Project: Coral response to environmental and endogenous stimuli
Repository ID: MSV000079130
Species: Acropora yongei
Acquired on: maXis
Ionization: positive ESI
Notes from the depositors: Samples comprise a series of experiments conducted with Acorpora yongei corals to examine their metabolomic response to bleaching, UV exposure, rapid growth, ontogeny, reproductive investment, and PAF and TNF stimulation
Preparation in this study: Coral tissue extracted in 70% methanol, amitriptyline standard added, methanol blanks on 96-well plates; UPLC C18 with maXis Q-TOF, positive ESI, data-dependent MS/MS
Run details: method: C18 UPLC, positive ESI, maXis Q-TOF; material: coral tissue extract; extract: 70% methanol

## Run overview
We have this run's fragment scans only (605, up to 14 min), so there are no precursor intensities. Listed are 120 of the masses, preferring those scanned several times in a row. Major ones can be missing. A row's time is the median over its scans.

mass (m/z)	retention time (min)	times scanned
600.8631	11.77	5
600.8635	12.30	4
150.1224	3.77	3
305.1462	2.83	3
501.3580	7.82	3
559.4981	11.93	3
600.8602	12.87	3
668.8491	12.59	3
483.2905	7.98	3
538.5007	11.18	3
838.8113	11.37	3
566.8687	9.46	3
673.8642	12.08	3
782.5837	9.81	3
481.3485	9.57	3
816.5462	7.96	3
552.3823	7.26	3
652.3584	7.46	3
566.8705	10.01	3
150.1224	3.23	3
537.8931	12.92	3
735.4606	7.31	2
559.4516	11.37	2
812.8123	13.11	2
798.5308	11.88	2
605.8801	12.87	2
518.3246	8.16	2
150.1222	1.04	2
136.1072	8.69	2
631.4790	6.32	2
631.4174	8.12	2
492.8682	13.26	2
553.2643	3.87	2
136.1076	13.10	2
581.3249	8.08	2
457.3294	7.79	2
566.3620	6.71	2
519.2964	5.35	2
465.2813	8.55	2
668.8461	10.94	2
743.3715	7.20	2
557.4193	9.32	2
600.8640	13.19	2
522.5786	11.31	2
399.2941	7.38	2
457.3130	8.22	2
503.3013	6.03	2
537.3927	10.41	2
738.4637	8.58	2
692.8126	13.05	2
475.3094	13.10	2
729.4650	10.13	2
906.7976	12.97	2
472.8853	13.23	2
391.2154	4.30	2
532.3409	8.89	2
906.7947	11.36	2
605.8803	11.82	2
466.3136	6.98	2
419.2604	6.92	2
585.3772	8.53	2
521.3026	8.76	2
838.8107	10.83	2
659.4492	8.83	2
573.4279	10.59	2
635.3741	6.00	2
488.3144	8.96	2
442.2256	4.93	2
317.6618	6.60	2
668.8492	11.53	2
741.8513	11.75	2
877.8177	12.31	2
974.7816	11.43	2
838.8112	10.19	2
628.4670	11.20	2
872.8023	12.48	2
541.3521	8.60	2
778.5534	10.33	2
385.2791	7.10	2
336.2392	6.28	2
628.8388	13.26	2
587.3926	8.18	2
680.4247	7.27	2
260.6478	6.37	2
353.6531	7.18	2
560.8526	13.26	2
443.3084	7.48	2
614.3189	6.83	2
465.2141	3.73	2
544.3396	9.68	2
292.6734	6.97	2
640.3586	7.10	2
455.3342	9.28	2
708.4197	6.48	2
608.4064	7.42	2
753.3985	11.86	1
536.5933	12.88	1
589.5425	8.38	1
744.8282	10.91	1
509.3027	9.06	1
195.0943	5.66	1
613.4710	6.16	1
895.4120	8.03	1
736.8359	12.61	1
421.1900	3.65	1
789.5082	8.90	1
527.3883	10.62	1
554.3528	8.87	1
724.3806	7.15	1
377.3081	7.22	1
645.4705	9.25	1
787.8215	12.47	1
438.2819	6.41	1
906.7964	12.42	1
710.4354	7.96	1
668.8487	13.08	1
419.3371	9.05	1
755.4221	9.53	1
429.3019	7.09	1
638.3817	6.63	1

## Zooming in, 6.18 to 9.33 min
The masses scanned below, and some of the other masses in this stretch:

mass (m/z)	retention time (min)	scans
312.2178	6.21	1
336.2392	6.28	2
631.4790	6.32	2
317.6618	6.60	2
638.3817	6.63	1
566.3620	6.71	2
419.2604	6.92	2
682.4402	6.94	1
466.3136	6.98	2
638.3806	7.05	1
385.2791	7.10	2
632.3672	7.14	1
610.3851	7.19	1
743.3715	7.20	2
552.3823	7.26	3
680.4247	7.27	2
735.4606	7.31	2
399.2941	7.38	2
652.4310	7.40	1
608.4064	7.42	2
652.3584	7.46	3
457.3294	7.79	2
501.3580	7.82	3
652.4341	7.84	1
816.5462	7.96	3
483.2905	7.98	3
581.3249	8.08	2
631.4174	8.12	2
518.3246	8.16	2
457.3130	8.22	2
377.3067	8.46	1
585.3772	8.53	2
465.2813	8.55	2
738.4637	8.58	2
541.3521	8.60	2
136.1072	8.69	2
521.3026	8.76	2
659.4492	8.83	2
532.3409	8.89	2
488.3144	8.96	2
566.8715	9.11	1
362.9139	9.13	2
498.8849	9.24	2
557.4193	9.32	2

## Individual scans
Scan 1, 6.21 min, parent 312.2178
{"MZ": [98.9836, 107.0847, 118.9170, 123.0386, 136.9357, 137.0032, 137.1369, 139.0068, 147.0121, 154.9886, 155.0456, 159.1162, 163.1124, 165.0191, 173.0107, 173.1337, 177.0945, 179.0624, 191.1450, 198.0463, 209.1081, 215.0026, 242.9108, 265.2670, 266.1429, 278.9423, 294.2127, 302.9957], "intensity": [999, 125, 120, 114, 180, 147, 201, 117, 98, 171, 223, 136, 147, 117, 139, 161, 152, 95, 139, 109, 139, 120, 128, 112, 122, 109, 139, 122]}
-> Best ion formula, uncertain: C17H30NO4+. Some main peaks are unassigned, so the spectrum may be mixed.

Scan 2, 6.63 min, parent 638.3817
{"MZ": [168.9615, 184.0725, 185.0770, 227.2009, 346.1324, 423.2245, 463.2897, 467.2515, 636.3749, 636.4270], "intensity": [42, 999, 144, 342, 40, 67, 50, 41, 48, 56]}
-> Probably PC 26:6, C34H56NO8P, as [M+H]+.
Annotated peaks:
  184.0725: C5H15NO4P+
  227.2009: C14H27O2+

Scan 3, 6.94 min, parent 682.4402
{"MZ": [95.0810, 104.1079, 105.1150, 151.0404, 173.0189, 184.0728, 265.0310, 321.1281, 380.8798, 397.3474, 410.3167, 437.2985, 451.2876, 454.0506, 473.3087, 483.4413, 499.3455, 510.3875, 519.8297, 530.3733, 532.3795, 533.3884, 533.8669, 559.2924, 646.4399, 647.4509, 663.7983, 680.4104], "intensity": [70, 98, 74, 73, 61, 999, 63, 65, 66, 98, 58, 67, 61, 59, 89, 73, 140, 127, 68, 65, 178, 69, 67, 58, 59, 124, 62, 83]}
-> Best ion formula, uncertain: C37H65NO8P+. A better scan would help confirm this.
Annotated peaks:
  104.1079: C5H14NO+
  151.0404: C8H7O3+
  173.0189: C3H10O6P+
  184.0728: C5H15NO4P+
  397.3474: C28H45O+
  483.4413: C30H59O4+
  499.3455: C31H47O5+
  510.3875: C26H57NO6P+

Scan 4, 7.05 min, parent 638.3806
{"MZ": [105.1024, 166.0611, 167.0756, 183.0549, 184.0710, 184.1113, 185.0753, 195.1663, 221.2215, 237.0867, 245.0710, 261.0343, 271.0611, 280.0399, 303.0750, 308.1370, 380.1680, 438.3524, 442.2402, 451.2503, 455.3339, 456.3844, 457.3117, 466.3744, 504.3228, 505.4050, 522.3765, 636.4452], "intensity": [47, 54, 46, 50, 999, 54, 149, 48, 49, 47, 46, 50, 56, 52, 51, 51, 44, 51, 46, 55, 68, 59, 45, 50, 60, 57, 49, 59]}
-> Best ion formula, uncertain: C34H57NO8P+.
Annotated peaks:
  166.0611: C5H13NO3P+
  237.0867: C9H18O5P+
  271.0611: C15H11O5+
  303.0750: C16H16O4P+
  451.2503: C21H40O8P+
  456.3844: C30H50NO2+
  504.3228: C29H47NO4P+

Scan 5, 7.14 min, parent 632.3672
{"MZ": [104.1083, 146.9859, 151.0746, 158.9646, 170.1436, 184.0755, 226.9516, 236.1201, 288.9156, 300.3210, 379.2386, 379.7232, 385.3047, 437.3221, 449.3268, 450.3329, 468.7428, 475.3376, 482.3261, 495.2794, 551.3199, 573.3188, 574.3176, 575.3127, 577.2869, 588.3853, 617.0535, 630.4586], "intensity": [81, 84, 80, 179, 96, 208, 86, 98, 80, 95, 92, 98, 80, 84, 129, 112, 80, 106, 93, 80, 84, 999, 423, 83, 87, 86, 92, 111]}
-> Best ion formula, uncertain: C33H56NNaO7P+. Another ion of the same compound would help confirm this.
Annotated peaks:
  104.1083: C5H14NO+
  146.9859: C4H4O4P+
  184.0755: C12H10NO+
  495.2794: C25H45NaO6P+
  575.3127: C30H49NaO7P+ loss of C3H7N

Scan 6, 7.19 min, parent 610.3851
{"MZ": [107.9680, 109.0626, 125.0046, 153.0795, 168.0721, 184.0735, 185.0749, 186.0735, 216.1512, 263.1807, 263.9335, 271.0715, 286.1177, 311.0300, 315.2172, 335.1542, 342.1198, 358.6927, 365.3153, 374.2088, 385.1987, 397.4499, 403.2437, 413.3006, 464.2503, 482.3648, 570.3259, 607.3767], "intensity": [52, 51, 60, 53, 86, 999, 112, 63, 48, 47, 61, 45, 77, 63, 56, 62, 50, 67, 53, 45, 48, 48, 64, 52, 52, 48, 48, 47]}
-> Best ion formula, uncertain: C33H57NO7P+.
Annotated peaks:
  263.1807: C20H23+
  271.0715: C12H16O5P+
  311.0300: C13H12O7P+
  365.3153: C20H46O3P+
  374.2088: C18H33NO5P+

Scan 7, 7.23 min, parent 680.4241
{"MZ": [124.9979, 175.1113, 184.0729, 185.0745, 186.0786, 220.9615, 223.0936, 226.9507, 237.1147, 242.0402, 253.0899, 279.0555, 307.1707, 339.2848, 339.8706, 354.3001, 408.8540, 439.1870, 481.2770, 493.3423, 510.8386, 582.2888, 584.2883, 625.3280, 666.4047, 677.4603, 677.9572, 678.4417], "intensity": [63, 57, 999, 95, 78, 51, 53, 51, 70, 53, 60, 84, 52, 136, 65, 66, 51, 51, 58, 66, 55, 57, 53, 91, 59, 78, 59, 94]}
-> Best ion formula, uncertain: C37H63NO8P+.
Annotated peaks:
  124.9979: C2H6O4P+
  175.1113: C12H15O+
  184.0729: C5H15NO4P+
  242.0402: C6H13NO7P+
  307.1707: C21H23O2+
  354.3001: C21H40NO3+
  439.1870: C22H32O7P+
  493.3423: C29H50O4P+

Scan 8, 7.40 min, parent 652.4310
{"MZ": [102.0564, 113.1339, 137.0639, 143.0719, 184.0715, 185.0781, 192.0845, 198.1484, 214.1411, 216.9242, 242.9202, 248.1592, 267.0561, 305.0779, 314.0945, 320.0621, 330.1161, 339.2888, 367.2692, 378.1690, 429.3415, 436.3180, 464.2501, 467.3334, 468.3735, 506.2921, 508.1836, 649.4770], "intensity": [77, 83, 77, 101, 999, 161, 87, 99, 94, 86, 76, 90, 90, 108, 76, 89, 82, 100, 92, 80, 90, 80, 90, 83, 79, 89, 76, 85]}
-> Tentatively the lipid LPC 28:6 (C36H62NO7P, [M+H]+).
Annotated peaks:
  102.0564: C4H8NO2+
  113.1339: C8H17+
  143.0719: C7H11O3+
  184.0715: C5H15NO4P+
  198.1484: C11H20NO2+
  339.2888: C21H39O3+
  378.1690: C16H29NO7P+
  436.3180: C22H47NO5P+

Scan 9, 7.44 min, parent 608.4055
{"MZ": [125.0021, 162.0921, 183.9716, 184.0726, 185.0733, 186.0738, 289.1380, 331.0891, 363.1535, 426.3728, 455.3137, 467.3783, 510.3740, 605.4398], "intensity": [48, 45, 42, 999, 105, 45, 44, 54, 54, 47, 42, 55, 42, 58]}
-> Tentatively the lipid LPC 26:5 (C34H60NO7P, [M+H-H2O]+).
Annotated peaks:
  162.0921: C10H12NO+
  184.0726: C5H15NO4P+
  426.3728: C29H48NO+

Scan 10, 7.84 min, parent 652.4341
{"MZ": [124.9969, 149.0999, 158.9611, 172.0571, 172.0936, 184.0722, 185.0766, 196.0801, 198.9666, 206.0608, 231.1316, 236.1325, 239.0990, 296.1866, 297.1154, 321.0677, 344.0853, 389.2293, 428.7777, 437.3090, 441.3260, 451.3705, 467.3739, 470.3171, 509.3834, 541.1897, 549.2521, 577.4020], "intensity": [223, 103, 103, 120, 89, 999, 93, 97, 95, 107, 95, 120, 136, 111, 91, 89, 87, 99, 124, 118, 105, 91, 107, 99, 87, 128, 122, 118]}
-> Tentatively the lipid PC 28:4 (C36H64NO8P, [M+H-H2O]+).
Annotated peaks:
  184.0722: C5H15NO4P+
  206.0608: C14H8NO+
  296.1866: C16H26NO4+
  577.4020: C34H58O5P+ loss of C2H5NO2

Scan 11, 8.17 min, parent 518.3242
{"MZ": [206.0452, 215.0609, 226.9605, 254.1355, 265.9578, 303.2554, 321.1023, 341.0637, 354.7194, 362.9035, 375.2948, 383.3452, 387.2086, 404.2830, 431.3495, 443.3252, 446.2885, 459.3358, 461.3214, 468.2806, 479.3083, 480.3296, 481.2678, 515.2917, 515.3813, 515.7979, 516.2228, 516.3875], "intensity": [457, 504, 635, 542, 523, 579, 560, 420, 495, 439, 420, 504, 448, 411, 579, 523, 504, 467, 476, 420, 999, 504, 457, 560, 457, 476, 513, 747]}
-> Best ion formula, uncertain: C26H49NO7P+.

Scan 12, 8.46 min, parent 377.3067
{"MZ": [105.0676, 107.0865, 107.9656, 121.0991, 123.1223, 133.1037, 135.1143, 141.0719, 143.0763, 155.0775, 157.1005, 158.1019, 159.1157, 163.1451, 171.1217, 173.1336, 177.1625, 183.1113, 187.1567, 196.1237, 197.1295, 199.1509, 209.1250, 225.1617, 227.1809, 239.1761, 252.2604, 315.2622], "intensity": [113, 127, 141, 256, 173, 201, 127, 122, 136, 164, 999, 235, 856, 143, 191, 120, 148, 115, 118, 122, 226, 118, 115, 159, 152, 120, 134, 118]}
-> Best ion formula, uncertain: C24H41O3+. A better scan would help confirm this. Some main peaks are unassigned, so the spectrum may be mixed.

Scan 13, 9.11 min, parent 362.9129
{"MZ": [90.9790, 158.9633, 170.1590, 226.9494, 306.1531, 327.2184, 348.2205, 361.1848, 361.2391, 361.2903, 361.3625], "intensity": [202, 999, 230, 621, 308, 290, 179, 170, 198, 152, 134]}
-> Likely inorganic or metal-containing ion. A better scan would help confirm this.

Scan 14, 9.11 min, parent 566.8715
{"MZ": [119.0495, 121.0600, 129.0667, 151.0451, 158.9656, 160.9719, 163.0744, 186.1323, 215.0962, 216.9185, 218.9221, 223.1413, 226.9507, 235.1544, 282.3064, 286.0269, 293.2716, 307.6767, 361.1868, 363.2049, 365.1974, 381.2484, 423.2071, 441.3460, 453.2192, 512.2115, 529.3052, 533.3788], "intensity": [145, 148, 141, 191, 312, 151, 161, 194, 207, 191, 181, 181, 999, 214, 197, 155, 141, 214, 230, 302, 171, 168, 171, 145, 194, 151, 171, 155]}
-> Likely inorganic or metal-containing ion. A better scan would help confirm this.

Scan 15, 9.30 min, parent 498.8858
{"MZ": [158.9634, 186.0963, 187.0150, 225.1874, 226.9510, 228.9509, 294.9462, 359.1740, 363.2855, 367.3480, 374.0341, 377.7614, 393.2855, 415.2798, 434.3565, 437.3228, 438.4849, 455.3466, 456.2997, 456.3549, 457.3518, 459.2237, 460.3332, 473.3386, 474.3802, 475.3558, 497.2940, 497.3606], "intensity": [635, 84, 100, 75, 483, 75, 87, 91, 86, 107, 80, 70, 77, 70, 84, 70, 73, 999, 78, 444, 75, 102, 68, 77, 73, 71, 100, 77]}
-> Likely inorganic or metal-containing ion. A better scan would help confirm this.

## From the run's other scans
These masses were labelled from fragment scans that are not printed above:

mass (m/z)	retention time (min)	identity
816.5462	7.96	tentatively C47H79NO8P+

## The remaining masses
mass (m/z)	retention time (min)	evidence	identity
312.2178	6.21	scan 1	tentatively C17H30NO4+ (the spectrum may be mixed)
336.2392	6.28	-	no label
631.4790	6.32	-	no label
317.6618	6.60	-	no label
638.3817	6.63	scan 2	likely PC 26:6, C34H56NO8P [M+H]+
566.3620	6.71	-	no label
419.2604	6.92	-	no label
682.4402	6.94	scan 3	tentatively C37H65NO8P+
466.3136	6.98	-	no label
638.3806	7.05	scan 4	tentatively C34H57NO8P+
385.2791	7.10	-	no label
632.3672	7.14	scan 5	tentatively C33H56NNaO7P+
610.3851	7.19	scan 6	tentatively C33H57NO7P+
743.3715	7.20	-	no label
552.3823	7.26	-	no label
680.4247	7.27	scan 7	tentatively C37H63NO8P+
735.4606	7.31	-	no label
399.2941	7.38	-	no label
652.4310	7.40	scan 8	tentatively LPC 28:6, C36H62NO7P [M+H]+
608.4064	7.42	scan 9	tentatively LPC 26:5, C34H60NO7P [M+H-H2O]+
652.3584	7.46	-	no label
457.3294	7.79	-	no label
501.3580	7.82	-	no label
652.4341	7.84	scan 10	tentatively PC 28:4, C36H64NO8P [M+H-H2O]+
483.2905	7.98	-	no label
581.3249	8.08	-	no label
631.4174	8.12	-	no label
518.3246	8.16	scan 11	tentatively C26H49NO7P+
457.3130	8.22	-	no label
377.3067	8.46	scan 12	tentatively C24H41O3+ (the spectrum may be mixed)
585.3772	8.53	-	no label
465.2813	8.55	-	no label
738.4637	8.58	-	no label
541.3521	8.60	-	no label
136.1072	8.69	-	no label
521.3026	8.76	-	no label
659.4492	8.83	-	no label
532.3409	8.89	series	likely an ethoxylated polymer, one of a series 44.026 Da apart in neutral mass
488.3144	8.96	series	likely an ethoxylated polymer, one of a series 44.026 Da apart in neutral mass
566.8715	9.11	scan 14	probably an inorganic or metal-containing ion
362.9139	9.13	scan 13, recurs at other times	probably an inorganic or metal-containing ion (perhaps background, or a peak's tail)
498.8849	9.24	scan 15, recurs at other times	probably an inorganic or metal-containing ion (perhaps background, or a peak's tail)
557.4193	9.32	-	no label